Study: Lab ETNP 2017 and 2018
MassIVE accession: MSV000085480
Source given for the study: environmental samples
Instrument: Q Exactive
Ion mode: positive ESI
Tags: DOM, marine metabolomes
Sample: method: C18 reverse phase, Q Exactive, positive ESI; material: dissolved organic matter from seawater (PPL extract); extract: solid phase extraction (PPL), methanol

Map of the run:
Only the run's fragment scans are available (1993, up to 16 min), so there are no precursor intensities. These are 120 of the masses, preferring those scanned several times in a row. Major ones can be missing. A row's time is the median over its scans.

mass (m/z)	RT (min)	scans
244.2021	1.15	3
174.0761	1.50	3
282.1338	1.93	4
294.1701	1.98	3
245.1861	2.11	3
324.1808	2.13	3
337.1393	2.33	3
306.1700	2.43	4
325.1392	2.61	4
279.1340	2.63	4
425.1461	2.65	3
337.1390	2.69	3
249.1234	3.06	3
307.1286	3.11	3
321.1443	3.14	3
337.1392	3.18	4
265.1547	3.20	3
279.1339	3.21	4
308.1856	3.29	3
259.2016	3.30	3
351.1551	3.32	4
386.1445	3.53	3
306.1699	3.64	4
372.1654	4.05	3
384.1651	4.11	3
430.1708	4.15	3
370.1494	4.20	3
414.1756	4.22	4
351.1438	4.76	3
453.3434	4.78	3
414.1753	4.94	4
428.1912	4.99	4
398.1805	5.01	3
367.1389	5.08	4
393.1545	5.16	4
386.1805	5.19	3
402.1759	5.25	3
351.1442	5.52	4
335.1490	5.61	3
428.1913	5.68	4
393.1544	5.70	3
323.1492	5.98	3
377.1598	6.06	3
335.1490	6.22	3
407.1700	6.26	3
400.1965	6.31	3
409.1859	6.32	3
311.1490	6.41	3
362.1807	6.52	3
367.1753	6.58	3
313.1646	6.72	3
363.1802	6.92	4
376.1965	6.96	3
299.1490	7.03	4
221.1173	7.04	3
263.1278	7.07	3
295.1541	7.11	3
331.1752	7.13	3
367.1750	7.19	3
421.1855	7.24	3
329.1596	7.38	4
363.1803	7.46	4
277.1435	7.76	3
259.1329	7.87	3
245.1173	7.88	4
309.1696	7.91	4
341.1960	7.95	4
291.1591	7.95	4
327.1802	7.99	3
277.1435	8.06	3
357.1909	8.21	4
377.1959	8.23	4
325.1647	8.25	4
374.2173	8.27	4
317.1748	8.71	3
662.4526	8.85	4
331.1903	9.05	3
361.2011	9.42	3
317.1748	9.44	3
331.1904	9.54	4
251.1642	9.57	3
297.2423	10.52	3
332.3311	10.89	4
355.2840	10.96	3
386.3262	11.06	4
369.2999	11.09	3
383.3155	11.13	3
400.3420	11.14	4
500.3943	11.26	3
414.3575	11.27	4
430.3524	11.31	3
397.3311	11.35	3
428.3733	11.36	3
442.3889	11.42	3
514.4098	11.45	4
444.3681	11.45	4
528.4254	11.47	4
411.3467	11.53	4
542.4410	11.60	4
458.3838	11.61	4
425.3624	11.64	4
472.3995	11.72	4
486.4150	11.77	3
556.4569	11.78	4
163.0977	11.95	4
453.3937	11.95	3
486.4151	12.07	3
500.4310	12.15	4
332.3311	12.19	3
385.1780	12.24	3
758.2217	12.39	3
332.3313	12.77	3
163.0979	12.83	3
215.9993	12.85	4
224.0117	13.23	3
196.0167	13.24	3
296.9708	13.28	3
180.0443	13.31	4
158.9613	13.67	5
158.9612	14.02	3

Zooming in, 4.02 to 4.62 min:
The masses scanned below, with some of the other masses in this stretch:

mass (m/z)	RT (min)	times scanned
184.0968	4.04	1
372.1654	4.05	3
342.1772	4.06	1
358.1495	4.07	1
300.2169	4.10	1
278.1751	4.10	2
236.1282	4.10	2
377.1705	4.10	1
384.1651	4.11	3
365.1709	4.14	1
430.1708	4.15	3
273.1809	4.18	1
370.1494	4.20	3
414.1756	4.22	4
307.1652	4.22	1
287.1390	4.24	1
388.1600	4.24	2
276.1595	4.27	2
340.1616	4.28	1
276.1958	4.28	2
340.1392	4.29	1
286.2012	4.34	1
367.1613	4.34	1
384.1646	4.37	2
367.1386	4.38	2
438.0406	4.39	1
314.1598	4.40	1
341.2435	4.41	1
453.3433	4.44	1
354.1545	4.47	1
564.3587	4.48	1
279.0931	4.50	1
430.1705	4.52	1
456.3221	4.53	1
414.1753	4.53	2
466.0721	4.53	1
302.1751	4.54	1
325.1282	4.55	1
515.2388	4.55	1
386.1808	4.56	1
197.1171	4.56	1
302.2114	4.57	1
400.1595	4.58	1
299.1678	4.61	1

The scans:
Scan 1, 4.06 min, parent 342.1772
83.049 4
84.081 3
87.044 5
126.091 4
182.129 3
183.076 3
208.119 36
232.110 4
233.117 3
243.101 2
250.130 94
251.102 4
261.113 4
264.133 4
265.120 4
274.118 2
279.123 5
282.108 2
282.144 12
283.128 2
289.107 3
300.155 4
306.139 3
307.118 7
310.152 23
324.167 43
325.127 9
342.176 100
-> Neutral losses: H2O to 324.167, CH4O to 310.152. Small ions: 87.044 C4H7O2+. Formula: undetermined. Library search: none.

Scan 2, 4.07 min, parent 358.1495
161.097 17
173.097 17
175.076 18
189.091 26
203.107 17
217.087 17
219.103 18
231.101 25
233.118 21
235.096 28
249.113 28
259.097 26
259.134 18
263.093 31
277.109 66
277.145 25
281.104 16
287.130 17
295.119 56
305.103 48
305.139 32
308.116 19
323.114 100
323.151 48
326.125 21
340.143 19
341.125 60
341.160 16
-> C16H24NO8+; most likely C16H20O8 as [M+NH4]+. No structure assigned.

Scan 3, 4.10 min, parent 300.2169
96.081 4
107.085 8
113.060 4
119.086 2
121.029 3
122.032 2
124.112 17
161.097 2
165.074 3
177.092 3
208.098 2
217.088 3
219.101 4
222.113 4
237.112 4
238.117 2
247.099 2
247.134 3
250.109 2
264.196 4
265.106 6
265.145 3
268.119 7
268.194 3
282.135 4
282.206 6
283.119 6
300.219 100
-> Neutral losses: H2O to 282.206, 2 H2O to 264.196. Small ions: 124.112 C8H14N+, 113.060 C6H9O2+, 107.085 C8H11+, 96.081 C6H10N+. Formula: undetermined. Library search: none.

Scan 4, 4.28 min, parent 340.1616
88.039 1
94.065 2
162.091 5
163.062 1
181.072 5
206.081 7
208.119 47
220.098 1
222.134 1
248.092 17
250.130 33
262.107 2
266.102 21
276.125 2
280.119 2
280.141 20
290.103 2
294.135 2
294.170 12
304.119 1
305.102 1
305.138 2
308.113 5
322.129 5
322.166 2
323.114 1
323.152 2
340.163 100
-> Tentative composition C14H22N5O5+. Estimated probability 0.53.
Fragment ions:
  162.091: C10H12NO+
  181.072: C7H9N4O2+
  206.081: C11H12NO3+
  208.119: C9H14N5O+
  250.130: C11H16N5O2+ (C3H6O3 lost)
  280.141: C12H18N5O3+ (C2H4O2 lost)
  340.163: C14H22N5O5+ precursor

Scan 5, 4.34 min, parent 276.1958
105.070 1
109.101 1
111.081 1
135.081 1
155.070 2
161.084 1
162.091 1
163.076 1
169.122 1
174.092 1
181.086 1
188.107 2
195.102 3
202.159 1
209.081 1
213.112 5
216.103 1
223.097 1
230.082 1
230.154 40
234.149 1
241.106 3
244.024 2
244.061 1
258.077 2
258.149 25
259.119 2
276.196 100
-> C17H26NO2+; most likely C17H25NO2 as [M+H]+. No structure assigned. Estimated probability 0.83.
Fragment ions:
  188.107: C12H14NO+ (C5H12O lost)
  230.154: C15H20NO+ (C2H6O lost)
  276.196: C17H26NO2+ precursor

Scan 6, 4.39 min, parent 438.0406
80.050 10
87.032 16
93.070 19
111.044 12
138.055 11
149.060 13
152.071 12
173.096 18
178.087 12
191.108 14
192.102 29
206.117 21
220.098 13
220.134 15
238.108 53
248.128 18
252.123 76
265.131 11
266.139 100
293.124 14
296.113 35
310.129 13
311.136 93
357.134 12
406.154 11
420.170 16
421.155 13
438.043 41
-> Small ions: 138.055 C7H8NO2+, 111.044 C6H7O2+, 93.070 C7H9+, 80.050 C5H6N+. Formula: undetermined. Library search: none.

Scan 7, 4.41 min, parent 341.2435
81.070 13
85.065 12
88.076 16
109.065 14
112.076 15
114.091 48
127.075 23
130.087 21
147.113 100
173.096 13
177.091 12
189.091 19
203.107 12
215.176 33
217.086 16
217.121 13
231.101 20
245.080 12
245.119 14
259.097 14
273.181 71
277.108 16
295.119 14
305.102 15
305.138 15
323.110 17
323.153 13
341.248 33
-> Tentative composition C18H33N2O4+. Estimated probability 0.67.
Fragment ions:
  81.070: C6H9+
  85.065: C5H9O+
  88.076: C4H10NO+
  109.065: C7H9O+
  112.076: C6H10NO+
  114.091: C6H12NO+
  127.075: C7H11O2+
  130.087: C6H12NO2+
  147.113: C6H15N2O2+
  173.096: C12H13O+
  177.091: C11H13O2+
  215.176: C11H23N2O2+
  273.181: C13H25N2O4+ (C5H8 lost)

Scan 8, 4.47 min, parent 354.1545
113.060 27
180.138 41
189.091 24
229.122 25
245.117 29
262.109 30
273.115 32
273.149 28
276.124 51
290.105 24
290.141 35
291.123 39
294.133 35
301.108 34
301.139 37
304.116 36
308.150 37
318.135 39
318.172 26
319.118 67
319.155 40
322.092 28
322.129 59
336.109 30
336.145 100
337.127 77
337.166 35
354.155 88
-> Composition C17H24NO7+; not identified further. Estimated probability 0.91.
Fragment ions:
  113.060: C6H9O2+
  180.138: C11H18NO+
  189.091: C12H13O2+
  229.122: C15H17O2+
  245.117: C15H17O3+
  291.123: C16H19O5+ (CH5NO2 lost)
  294.133: C15H20NO5+ (C2H4O2 lost)
  301.108: C17H17O5+ (2 H2O + NH3 lost)
  308.150: C16H22NO5+ (CH2O2 lost)
  319.118: C17H19O6+ (H2O + NH3 lost)
  322.129: C16H20NO6+ (CH4O lost)
  337.127: C17H21O7+ (NH3 lost)
  354.155: C17H24NO7+ precursor

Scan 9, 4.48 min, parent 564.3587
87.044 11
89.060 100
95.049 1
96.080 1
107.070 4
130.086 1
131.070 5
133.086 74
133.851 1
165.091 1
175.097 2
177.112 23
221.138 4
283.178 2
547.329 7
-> Level 2: dodecaethylene glycol | C24H50O13 | [M+NH4]+ | OCCOCCOCCOCCOCCOCCOCCOCCOCCOCCOCCOCCO.
Fragment ions:
  87.044: C4H7O2+
  89.060: C4H9O2+ (piece *CCOCCO)
  131.070: C6H11O3+
  133.086: C6H13O3+ (piece *CCOCCOCCO)
  175.097: C8H15O4+
  177.112: C8H17O4+ (piece *CCOCCOCCOCCO)
  221.138: C10H21O5+ (piece *CCOCCOCCOCCOCCO)

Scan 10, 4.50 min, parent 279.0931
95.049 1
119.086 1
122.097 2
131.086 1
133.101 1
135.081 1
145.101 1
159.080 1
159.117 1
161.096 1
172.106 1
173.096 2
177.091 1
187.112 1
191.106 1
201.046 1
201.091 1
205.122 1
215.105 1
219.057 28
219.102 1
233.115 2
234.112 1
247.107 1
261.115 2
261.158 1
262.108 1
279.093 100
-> Tentative composition C18H16OP+. This scan alone may not settle the call.

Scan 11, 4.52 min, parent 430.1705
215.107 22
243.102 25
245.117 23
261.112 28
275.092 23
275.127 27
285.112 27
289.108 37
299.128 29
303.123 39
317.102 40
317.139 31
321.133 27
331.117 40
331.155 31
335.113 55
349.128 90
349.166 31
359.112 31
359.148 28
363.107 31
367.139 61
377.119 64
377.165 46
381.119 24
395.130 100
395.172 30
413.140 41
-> C19H28NO10+; most likely C19H24O10 as [M+NH4]+. No structure assigned. Estimated probability 0.97.
Fragment ions:
  215.107: C14H15O2+
  245.117: C15H17O3+
  261.112: C15H17O4+
  275.127: C16H19O4+
  285.112: C17H17O4+
  289.108: C16H17O5+
  299.128: C18H19O4+
  303.123: C17H19O5+
  317.102: C17H17O6+
  317.139: C18H21O5+
  321.133: C17H21O6+
  331.117: C18H19O6+
  335.113: C17H19O7+
  349.128: C18H21O7+
  359.112: C19H19O7+
  363.107: C18H19O8+
  367.139: C18H23O8+ (CH5NO2 lost)
  381.119: C18H21O9+

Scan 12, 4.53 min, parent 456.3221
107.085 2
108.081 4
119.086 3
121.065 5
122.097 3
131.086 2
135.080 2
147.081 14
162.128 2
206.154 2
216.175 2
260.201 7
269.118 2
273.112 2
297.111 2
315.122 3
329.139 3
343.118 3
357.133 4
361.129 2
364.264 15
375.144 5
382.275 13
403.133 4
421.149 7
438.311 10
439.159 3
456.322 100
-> C27H42N3O3+; most likely C27H41N3O3 as [M+H]+. No structure assigned. This scan alone may not settle the call. Estimated probability 0.79.
Fragment ions:
  107.085: C8H11+
  108.081: C7H10N+
  119.086: C9H11+
  121.065: C8H9O+
  122.097: C8H12N+
  131.086: C10H11+
  135.080: C9H11O+
  147.081: C10H11O+
  162.128: C11H16N+
  206.154: C13H20NO+
  216.175: C15H22N+
  260.201: C17H26NO+
  269.118: C17H17O3+
  364.264: C25H34NO+ (C2H8N2O2 lost)
  382.275: C25H36NO2+ (C2H6N2O lost)
  438.311: C27H40N3O2+ (H2O lost)
  456.322: C27H42N3O3+ precursor

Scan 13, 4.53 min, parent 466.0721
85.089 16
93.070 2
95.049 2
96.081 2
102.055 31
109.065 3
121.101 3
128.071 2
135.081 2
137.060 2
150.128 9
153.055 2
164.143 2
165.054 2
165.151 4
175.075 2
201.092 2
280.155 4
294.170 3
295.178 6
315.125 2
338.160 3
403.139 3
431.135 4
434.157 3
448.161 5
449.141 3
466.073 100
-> Small ions: 164.143 C11H18N+, 153.055 C8H9O3+, 150.128 C10H16N+, 137.060 C8H9O2+, 135.081 C9H11O+, 128.071 C6H10NO2+, 121.101 C9H13+, 109.065 C7H9O+, 102.055 C4H8NO2+, 96.081 C6H10N+, 95.049 C6H7O+, 93.070 C7H9+. Formula: undetermined. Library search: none.

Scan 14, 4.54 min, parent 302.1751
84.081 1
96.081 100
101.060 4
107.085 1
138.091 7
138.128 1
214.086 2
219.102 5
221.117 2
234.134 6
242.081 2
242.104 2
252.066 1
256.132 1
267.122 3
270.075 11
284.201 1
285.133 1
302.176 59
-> Tentative composition C18H24NO3+. Estimated probability 0.90.
Fragment ions:
  96.081: C6H10N+
  138.091: C8H12NO+
  219.102: C13H15O3+ (C5H9N lost)
  302.176: C18H24NO3+ precursor

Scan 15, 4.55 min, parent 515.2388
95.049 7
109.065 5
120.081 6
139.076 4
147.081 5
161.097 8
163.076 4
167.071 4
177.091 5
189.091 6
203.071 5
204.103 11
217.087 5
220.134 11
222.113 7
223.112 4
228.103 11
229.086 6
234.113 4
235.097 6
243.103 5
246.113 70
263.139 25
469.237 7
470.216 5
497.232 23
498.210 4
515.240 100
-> C27H35N2O8+; most likely C27H34N2O8 as [M+H]+. No structure assigned. Estimated probability 0.84.
Fragment ions:
  95.049: C6H7O+
  109.065: C7H9O+
  120.081: C8H10N+
  139.076: C8H11O2+
  147.081: C10H11O+
  161.097: C11H13O+
  163.076: C10H11O2+
  167.071: C9H11O3+
  177.091: C11H13O2+
  189.091: C12H13O2+
  203.071: C12H11O3+
  204.103: C12H14NO2+
  217.087: C13H13O3+
  220.134: C13H18NO2+
  222.113: C12H16NO3+
  223.112: C16H15O+
  228.103: C14H14NO2+
  229.086: C14H13O3+
  234.113: C13H16NO3+
  235.097: C13H15O4+
  246.113: C14H16NO3+
  263.139: C14H19N2O3+
  470.216: C26H32NO7+ (CH3NO lost)
  515.240: C27H35N2O8+ precursor

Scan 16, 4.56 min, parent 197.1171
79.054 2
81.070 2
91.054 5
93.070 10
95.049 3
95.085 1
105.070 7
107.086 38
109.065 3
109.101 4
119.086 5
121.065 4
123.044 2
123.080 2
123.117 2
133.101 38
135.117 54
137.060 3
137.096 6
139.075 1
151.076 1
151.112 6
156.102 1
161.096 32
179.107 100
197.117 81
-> Putatively Loliolide (C11H16O3, [M+H]+): CC1(C)CC(O)CC2(C)OC(=O)C=C12.
Fragment ions:
  79.054: C6H7+
  81.070: C6H9+
  91.054: C7H7+
  93.070: C7H9+
  95.049: C6H7O+
  95.085: C7H11+
  105.070: C8H9+ (C3H8O3 lost)
  107.086: C8H11+ (C3H6O3 lost)
  109.065: C7H9O+ (C4H8O2 lost)
  109.101: C8H13+ (C3H4O3 lost)
  119.086: C9H11+ (C2H6O3 lost)
  121.065: C8H9O+ (C3H8O2 lost)
  123.044: C7H7O2+ (C4H10O lost)
  123.080: C8H11O+ (C3H6O2 lost)
  123.117: C9H15+ (C2H2O3 lost)
  133.101: C10H13+ (CH2O2 + H2O lost)
  135.117: C10H15+ (CH2O3 lost)
  137.060: C8H9O2+ (C3H8O lost)
  137.096: C9H13O+ (C2H4O2 lost)
  151.076: C9H11O2+ (C2H6O lost)
  151.112: C10H15O+ (CH2O2 lost)
  161.096: C11H13O+ (2 H2O lost)
  179.107: C11H15O2+ (H2O lost)
  197.117: C11H17O3+ precursor

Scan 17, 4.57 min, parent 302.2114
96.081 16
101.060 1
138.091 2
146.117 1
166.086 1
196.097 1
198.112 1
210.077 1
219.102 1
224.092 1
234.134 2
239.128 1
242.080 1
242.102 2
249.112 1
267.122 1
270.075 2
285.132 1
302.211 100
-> Tentative composition C19H28NO2+. Estimated probability 0.55.
Fragment ions:
  96.081: C6H10N+
  101.060: C5H9O2+
  138.091: C8H12NO+
  166.086: C9H12NO2+
  302.211: C19H28NO2+ precursor

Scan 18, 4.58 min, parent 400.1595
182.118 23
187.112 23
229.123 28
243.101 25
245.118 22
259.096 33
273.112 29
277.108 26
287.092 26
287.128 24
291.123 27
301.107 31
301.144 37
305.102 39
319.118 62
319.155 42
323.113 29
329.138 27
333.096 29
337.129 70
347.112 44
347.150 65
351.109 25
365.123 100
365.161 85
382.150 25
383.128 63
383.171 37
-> Composition C18H26NO9+; not identified further. Estimated probability 1.00.
Fragment ions:
  182.118: C10H16NO2+
  187.112: C13H15O+
  229.123: C15H17O2+
  243.101: C15H15O3+
  245.118: C15H17O3+
  259.096: C15H15O4+
  273.112: C16H17O4+
  277.108: C15H17O5+
  287.092: C16H15O5+
  287.128: C17H19O4+
  291.123: C16H19O5+
  301.107: C17H17O5+
  305.102: C16H17O6+
  319.118: C17H19O6+
  323.113: C16H19O7+ (C2H7NO2 lost)
  333.096: C17H17O7+
  337.129: C17H21O7+ (CH5NO2 lost)
  347.112: C18H19O7+ (2 H2O + NH3 lost)
  365.123: C18H21O8+ (H2O + NH3 lost)
  382.150: C18H24NO8+ (H2O lost)

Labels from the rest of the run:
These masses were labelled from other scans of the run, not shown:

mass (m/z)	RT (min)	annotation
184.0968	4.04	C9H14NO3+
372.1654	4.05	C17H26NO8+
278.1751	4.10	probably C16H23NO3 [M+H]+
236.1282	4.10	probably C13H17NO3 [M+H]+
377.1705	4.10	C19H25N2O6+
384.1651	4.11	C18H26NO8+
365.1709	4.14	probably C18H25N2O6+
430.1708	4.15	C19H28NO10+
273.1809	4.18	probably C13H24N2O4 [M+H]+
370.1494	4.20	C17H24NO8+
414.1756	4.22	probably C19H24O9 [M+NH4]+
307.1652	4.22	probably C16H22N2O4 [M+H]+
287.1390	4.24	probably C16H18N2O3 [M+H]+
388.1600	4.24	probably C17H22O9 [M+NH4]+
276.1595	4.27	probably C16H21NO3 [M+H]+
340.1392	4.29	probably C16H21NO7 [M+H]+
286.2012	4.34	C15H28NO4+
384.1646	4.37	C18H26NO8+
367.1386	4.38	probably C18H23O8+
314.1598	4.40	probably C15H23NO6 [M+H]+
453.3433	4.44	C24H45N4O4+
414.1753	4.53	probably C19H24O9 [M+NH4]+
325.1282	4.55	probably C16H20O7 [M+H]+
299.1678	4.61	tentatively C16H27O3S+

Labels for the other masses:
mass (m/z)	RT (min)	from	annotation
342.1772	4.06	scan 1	not assigned
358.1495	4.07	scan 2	probably C16H20O8 [M+NH4]+
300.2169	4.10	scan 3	not assigned
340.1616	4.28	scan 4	tentatively C14H22N5O5+
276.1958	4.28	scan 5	probably C17H25NO2 [M+H]+
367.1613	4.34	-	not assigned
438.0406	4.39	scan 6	not assigned
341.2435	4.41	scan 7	tentatively C18H33N2O4+
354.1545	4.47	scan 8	C17H24NO7+
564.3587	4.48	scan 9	putatively dodecaethylene glycol, C24H50O13 [M+NH4]+, usually a lab contaminant
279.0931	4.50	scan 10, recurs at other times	tentatively C18H16OP+ (perhaps background, or a peak's tail)
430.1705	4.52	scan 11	probably C19H24O10 [M+NH4]+
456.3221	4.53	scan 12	probably C27H41N3O3 [M+H]+
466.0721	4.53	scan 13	not assigned
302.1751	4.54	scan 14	tentatively C18H24NO3+
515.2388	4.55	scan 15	probably C27H34N2O8 [M+H]+
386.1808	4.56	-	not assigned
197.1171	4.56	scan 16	putatively Loliolide, C11H16O3 [M+H]+
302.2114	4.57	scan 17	tentatively C19H28NO2+
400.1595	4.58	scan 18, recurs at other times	C18H26NO9+ (perhaps background, or a peak's tail)